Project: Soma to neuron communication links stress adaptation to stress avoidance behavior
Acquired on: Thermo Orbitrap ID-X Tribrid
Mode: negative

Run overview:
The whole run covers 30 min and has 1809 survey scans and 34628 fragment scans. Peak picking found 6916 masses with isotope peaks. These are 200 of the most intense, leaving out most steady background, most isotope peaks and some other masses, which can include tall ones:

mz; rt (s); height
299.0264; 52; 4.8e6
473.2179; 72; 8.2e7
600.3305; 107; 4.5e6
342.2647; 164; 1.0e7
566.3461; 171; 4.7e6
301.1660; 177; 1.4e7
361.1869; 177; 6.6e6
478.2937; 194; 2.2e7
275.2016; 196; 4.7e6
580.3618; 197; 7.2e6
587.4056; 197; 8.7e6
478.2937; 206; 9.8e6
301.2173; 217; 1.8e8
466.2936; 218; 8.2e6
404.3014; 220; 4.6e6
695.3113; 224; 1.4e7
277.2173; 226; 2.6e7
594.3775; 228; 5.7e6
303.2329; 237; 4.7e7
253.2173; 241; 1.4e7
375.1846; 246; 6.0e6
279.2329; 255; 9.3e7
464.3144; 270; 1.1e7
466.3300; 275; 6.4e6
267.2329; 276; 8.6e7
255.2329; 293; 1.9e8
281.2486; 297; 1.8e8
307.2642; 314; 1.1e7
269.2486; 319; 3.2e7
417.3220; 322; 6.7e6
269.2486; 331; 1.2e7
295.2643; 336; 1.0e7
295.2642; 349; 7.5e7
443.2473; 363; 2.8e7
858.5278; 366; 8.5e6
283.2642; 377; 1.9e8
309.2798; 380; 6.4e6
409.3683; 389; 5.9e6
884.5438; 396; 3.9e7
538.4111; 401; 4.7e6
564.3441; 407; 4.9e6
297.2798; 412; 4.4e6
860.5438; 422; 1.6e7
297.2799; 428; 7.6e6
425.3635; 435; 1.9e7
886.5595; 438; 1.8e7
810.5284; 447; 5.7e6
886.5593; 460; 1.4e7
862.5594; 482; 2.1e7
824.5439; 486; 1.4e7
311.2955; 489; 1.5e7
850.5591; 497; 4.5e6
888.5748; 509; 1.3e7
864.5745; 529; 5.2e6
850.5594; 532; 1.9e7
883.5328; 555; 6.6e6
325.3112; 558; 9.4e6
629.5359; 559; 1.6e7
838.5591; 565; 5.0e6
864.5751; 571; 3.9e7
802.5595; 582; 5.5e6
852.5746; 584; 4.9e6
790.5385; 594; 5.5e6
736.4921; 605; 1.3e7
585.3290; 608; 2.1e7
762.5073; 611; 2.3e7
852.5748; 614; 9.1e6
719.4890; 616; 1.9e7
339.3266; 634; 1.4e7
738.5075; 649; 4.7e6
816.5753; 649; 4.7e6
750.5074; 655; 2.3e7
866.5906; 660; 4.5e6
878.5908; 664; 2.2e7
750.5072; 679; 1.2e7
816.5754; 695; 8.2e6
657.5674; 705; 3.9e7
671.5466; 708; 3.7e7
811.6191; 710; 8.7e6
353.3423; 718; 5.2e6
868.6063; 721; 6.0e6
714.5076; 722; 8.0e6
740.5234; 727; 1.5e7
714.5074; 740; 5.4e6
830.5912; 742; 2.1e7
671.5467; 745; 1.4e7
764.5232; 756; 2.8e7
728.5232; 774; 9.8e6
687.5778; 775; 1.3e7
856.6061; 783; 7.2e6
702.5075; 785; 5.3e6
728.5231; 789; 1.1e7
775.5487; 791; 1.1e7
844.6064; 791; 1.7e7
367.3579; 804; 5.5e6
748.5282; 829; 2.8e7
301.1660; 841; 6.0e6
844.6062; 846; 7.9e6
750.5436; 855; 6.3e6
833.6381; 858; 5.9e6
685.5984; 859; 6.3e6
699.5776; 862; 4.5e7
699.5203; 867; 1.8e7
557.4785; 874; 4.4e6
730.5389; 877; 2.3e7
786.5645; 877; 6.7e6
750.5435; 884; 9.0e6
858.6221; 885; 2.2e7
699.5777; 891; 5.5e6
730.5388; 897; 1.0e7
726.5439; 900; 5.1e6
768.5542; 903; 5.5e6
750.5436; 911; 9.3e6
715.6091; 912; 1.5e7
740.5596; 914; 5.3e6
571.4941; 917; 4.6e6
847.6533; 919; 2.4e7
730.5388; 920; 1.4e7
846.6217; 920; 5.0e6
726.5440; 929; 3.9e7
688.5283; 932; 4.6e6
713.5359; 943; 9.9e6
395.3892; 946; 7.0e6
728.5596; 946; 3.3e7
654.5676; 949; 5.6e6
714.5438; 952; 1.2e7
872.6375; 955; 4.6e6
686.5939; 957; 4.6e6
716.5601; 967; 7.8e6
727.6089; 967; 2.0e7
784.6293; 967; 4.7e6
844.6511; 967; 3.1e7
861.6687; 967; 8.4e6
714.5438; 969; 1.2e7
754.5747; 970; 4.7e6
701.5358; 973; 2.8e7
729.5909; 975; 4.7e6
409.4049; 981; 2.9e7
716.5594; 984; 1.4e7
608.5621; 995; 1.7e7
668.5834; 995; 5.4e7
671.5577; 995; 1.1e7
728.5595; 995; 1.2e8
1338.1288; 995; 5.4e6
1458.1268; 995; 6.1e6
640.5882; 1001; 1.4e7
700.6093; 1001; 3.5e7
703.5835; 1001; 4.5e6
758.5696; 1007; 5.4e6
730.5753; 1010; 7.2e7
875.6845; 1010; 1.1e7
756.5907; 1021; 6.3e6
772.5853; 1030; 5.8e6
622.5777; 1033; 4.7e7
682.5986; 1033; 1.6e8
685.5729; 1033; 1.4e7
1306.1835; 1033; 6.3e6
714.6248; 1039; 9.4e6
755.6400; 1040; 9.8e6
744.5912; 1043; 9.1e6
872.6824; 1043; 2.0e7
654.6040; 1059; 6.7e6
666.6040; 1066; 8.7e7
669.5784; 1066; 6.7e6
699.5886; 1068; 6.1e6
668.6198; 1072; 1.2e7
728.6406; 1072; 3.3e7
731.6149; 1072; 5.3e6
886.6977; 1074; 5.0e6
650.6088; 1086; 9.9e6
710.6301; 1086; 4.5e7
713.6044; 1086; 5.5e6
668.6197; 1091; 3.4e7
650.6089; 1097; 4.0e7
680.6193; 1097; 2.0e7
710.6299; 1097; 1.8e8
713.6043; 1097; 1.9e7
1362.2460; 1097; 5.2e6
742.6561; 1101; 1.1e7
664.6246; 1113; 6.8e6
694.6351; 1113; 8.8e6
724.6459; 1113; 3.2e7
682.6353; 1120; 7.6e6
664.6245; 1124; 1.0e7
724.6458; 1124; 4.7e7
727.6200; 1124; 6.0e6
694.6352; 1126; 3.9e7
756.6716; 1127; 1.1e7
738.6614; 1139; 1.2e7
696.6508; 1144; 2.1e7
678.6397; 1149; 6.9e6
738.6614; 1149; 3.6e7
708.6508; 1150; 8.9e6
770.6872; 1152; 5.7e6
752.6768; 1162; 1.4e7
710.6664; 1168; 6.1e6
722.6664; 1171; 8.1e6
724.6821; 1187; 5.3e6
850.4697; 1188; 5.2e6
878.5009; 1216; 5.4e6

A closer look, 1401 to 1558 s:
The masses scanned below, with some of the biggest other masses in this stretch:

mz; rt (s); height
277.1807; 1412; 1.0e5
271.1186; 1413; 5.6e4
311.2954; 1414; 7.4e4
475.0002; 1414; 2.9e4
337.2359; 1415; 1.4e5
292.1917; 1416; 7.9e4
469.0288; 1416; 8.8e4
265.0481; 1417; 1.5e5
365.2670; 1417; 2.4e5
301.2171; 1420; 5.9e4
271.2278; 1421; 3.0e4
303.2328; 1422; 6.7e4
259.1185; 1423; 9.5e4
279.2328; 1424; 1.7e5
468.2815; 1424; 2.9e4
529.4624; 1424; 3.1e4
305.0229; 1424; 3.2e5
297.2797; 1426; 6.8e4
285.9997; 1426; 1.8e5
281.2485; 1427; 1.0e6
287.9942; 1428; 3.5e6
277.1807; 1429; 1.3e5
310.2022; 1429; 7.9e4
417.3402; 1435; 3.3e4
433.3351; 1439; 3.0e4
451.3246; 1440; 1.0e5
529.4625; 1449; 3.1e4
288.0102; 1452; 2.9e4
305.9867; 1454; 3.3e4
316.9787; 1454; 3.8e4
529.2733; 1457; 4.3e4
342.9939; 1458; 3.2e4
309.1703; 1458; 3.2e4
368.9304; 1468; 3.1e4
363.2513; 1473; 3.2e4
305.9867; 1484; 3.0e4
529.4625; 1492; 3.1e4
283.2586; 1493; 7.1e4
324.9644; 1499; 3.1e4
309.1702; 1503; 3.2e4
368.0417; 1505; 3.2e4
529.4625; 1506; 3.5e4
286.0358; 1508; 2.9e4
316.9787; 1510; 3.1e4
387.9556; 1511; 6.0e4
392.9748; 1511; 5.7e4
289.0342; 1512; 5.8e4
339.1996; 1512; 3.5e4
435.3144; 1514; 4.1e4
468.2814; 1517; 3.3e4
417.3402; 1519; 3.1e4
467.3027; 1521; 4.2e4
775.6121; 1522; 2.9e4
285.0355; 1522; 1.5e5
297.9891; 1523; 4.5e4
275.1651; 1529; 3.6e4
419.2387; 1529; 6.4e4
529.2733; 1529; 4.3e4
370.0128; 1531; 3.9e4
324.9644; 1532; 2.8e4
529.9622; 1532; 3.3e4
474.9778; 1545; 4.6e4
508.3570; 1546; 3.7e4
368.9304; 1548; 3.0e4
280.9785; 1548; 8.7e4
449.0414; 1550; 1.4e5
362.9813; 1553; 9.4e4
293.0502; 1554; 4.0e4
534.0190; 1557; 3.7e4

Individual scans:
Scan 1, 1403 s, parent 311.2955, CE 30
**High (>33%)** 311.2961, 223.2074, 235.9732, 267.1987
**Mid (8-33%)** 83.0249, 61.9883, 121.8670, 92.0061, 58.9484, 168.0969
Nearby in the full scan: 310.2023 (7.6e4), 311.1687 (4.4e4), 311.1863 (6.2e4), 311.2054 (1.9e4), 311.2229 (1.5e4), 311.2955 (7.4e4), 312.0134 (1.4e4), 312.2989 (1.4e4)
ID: Best ion formula, uncertain: C20H39O2-. The spectrum may be mixed.

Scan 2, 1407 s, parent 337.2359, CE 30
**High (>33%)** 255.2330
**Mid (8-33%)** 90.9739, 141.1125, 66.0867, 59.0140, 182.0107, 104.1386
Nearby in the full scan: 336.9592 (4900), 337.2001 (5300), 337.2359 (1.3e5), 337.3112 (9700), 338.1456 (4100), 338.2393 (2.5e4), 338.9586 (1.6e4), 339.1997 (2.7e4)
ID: Best ion formula, uncertain: C18H34NaO4-. Another ion of the same compound would help confirm this.
Peaks:
- 59.0140 C2H3O2-
- 255.2330 C16H31O2- loss of C2H3NaO2

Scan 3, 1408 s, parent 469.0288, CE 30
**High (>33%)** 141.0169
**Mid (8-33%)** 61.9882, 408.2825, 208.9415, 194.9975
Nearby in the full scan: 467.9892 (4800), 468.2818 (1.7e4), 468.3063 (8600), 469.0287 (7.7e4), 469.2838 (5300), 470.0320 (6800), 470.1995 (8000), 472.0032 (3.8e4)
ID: Likely salt cluster ion: C12H18O12Na5-. This scan alone may not settle the call.

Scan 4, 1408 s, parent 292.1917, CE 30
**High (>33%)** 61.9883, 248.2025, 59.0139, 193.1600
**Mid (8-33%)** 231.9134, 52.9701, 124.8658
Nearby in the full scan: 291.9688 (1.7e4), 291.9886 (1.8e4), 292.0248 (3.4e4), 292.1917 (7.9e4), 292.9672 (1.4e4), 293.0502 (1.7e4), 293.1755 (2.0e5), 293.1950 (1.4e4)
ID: Best ion formula, uncertain: C17H26NO3-. Another ion of the same compound would help confirm this. The spectrum may be mixed.
Peaks:
- 59.0139 C2H3O2-
- 193.1600 C13H21O- loss of C4H5NO2
- 248.2025 C16H26NO- loss of CO2

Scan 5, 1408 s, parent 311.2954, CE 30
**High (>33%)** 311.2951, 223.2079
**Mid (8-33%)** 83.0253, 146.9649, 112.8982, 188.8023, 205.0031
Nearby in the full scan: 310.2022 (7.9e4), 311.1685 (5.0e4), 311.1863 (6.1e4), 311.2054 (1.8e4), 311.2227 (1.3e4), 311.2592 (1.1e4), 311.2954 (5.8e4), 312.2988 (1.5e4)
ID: Ion formula C20H39O2-; adduct and structure open. The spectrum may be mixed.

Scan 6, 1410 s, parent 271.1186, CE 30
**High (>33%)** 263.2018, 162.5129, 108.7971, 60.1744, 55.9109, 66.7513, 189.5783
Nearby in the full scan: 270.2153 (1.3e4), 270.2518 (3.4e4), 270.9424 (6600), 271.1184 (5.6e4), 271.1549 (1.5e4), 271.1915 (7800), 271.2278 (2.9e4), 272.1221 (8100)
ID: Ion formula C13H19O6-; adduct and structure open. This scan alone may not settle the call. Much of the strong signal is not assigned to this ion. The spectrum may be mixed.

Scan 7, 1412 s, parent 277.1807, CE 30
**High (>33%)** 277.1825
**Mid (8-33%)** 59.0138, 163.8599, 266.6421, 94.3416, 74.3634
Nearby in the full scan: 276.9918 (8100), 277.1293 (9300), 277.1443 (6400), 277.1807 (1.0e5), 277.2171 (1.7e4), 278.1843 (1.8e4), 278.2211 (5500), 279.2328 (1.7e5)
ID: Best ion formula, uncertain: C17H25O3-. This scan alone may not settle the call.

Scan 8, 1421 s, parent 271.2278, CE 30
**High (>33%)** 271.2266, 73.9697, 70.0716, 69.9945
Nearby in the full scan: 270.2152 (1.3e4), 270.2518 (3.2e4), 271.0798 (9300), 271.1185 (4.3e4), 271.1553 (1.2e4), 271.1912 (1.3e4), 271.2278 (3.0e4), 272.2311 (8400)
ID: Ion formula C16H31O3-; adduct and structure open. Another ion of the same compound would help confirm this. Much of the strong signal is not assigned to this ion. The spectrum may be mixed.

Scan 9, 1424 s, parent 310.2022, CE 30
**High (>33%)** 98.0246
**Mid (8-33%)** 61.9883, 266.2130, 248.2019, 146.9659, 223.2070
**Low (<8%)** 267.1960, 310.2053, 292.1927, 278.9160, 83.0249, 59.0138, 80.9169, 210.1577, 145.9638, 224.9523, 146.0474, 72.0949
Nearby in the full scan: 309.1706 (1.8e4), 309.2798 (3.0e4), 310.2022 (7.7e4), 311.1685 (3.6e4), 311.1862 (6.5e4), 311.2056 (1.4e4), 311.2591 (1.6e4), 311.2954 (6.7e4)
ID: Best ion formula, uncertain: C17H28NO4-.
Peaks:
- 98.0246 C4H4NO2-
- 223.2070 C15H27O- loss of C2HNO3
- 248.2019 C16H26NO- loss of CH2O3
- 266.2130 C16H28NO2- loss of CO2
- 267.1960 C16H27O3- loss of HNCO
- 292.1927 C17H26NO3- loss of H2O
- 310.2053 C17H28NO4- (precursor)

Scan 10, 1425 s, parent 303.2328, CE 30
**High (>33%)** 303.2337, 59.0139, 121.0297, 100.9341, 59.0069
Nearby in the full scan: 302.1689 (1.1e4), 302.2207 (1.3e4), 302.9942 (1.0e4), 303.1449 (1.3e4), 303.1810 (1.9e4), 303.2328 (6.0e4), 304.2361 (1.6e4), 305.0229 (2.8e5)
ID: Ion formula C20H31O2-; adduct and structure open.
Peaks:
- 59.0139 C2H3O2-
- 121.0297 C7H5O2-
- 303.2337 C20H31O2- (precursor)

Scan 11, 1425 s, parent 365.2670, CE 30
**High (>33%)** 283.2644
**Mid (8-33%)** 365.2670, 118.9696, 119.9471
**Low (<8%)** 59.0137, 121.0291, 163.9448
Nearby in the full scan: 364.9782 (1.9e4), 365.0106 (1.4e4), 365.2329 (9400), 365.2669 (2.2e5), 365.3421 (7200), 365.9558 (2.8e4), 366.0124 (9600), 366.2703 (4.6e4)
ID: Ion formula C20H38NaO4-; adduct and structure open. Another ion of the same compound would help confirm this.
Peaks:
- 59.0137 C2H3O2-
- 283.2644 C18H35O2- loss of C2H3NaO2
- 365.2670 C20H38NaO4- (precursor)

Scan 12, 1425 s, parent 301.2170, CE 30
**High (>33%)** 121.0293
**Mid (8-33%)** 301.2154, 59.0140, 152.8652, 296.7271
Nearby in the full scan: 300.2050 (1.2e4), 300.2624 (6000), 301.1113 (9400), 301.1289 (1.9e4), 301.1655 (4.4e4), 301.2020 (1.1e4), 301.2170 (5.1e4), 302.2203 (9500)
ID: Ion formula C20H29O2-; adduct and structure open.
Peaks:
- 59.0140 C2H3O2-
- 121.0293 C7H5O2-
- 301.2154 C20H29O2- (precursor)

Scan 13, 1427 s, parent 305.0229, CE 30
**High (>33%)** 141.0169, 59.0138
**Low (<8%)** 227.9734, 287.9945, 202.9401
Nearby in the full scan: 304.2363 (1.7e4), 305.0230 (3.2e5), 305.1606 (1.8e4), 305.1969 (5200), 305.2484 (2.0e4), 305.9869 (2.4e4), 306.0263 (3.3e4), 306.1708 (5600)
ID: Likely salt cluster ion: C8H12O8Na3-.

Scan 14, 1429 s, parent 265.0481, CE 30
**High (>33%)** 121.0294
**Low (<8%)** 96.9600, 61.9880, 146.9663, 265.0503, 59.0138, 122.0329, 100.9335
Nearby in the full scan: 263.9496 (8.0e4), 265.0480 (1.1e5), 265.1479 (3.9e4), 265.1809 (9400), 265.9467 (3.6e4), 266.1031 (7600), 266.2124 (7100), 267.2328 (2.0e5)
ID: Tentative formulas, best first: C9H14O7P-, score 0.88. The first would be C9H15O7P as [M-H]-. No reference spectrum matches.

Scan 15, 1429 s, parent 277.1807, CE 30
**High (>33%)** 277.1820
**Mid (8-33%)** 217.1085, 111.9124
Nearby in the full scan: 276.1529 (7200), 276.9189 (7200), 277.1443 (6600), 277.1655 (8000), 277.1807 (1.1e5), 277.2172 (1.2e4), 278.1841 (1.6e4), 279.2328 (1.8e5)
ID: Best ion formula, uncertain: C17H25O3-. This scan alone may not settle the call.

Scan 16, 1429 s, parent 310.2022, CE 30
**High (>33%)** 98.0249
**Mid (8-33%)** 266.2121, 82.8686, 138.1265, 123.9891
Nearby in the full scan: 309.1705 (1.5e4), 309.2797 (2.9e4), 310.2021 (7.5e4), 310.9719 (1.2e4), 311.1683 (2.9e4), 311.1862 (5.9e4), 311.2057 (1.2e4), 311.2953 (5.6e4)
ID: Ion formula C17H28NO4-; adduct and structure open.
Peaks:
- 98.0249 C4H4NO2-
- 266.2121 C16H28NO2- loss of CO2

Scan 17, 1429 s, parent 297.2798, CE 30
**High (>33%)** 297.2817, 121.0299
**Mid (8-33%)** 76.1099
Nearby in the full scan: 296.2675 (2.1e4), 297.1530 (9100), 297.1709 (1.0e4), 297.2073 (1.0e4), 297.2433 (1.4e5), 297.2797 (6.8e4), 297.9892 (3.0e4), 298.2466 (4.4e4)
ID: Best ion formula, uncertain: C19H37O2-. This scan alone may not settle the call. The spectrum may be mixed.

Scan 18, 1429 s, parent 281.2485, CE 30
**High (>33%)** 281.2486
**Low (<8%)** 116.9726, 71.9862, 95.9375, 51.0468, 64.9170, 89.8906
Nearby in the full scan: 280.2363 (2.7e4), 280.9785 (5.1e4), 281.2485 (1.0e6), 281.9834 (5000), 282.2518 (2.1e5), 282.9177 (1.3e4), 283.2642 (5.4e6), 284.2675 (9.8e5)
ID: Best ion formula, uncertain: C18H33O2-.

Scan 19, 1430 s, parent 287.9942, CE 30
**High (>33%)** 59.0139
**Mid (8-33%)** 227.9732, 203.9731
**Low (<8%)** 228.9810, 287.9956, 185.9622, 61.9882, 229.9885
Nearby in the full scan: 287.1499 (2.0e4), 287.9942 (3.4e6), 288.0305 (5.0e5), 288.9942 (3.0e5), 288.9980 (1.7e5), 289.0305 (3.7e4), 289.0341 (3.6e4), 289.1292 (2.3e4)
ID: Mass differences fit C2H4O2 to 227.9732. Tentative formulas, best first: C8H8N3O5P2-, score 0.68. The first would be C8H9N3O5P2 as [M-H]-. Assuming C8H8N3O5P2-: assigned ions: 227.9732 C6H4N3O3P2-, 203.9731 C4H4N3O3P2-, 59.0139 C2H3O2-. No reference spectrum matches.

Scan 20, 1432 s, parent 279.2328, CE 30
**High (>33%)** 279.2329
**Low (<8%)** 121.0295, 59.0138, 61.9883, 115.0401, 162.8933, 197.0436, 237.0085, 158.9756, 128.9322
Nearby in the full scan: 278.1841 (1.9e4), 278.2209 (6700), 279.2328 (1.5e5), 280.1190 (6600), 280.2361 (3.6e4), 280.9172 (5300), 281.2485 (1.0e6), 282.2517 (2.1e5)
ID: Ion formula C18H31O2-; adduct and structure open.

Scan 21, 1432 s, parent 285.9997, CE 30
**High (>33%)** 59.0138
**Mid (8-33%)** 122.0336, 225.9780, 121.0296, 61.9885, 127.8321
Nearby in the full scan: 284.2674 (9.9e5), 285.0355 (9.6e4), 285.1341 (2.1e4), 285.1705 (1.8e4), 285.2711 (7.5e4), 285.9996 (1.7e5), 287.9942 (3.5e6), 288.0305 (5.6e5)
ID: Mass differences fit C2H4O2 to 225.9780. Tentative formulas, best first: C11H6F2NO4S-, score 0.16. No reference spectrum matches.

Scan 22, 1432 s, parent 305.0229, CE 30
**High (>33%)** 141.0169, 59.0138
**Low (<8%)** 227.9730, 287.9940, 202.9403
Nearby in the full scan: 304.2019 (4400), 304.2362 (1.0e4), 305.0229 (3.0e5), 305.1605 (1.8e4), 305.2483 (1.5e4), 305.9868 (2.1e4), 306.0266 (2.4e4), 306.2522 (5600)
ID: Likely salt cluster ion: C8H12O8Na3-.

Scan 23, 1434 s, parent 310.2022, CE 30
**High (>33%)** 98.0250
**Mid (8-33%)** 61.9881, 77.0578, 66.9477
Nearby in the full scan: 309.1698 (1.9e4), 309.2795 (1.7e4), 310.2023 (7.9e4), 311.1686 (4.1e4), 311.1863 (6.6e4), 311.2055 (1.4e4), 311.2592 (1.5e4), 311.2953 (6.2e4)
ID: Best ion formula, uncertain: C17H28NO4-.
Peaks:
- 98.0250 C4H4NO2-

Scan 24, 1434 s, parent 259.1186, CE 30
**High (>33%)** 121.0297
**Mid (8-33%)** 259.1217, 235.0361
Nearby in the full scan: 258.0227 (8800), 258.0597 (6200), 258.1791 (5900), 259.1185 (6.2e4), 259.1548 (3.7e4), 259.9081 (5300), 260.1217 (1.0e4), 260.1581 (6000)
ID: Ion formula C12H19O6-; adduct and structure open. This scan alone may not settle the call.
Peaks:
- 121.0297 C7H5O2-
- 259.1217 C12H19O6- (precursor)

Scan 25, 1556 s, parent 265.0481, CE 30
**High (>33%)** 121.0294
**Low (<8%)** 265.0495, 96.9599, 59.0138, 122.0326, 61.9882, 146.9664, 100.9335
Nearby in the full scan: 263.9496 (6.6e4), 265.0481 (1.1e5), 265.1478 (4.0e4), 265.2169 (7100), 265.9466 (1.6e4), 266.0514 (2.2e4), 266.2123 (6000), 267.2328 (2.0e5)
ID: Tentative formulas, best first: C9H14O7P-, score 0.85. The first would be C9H15O7P as [M-H]-. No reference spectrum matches.

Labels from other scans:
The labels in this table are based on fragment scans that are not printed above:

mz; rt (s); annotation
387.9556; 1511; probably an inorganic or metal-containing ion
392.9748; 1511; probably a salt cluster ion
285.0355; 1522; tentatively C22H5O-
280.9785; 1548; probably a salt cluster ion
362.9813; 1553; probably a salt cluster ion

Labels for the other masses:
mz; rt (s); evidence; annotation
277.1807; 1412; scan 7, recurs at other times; tentatively C17H25O3- (perhaps background, or a peak's tail)
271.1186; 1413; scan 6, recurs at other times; probably C13H19O6- (the spectrum may be mixed) (perhaps background, or a peak's tail)
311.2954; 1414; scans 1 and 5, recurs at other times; tentatively C20H39O2- (the spectrum may be mixed) (perhaps background, or a peak's tail)
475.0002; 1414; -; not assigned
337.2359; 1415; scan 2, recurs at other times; tentatively C18H34NaO4- (perhaps background, or a peak's tail)
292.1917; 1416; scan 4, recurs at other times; tentatively C17H26NO3- (the spectrum may be mixed) (perhaps background, or a peak's tail)
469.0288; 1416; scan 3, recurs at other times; probably a salt cluster ion (perhaps background, or a peak's tail)
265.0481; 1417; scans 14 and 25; not assigned
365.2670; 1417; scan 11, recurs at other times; probably C20H38NaO4- (perhaps background, or a peak's tail)
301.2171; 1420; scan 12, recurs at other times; C20H29O2- (perhaps background, or a peak's tail)
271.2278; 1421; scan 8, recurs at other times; probably C16H31O3- (the spectrum may be mixed) (perhaps background, or a peak's tail)
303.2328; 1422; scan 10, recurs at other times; C20H31O2- (perhaps background, or a peak's tail)
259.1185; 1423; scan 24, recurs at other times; probably C12H19O6- (perhaps background, or a peak's tail)
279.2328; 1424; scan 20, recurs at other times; probably C18H31O2- (perhaps background, or a peak's tail)
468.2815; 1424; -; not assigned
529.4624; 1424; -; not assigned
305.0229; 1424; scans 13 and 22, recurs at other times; probably a salt cluster ion (perhaps background, or a peak's tail)
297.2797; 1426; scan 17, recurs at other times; tentatively C19H37O2- (the spectrum may be mixed) (perhaps background, or a peak's tail)
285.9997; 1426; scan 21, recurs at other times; not assigned (perhaps background, or a peak's tail)
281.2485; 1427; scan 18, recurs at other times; tentatively C18H33O2- (perhaps background, or a peak's tail)
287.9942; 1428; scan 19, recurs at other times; not assigned (perhaps background, or a peak's tail)
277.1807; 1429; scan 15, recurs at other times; tentatively C17H25O3- (perhaps background, or a peak's tail)
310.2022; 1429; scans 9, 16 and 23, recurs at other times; tentatively C17H28NO4- (perhaps background, or a peak's tail)
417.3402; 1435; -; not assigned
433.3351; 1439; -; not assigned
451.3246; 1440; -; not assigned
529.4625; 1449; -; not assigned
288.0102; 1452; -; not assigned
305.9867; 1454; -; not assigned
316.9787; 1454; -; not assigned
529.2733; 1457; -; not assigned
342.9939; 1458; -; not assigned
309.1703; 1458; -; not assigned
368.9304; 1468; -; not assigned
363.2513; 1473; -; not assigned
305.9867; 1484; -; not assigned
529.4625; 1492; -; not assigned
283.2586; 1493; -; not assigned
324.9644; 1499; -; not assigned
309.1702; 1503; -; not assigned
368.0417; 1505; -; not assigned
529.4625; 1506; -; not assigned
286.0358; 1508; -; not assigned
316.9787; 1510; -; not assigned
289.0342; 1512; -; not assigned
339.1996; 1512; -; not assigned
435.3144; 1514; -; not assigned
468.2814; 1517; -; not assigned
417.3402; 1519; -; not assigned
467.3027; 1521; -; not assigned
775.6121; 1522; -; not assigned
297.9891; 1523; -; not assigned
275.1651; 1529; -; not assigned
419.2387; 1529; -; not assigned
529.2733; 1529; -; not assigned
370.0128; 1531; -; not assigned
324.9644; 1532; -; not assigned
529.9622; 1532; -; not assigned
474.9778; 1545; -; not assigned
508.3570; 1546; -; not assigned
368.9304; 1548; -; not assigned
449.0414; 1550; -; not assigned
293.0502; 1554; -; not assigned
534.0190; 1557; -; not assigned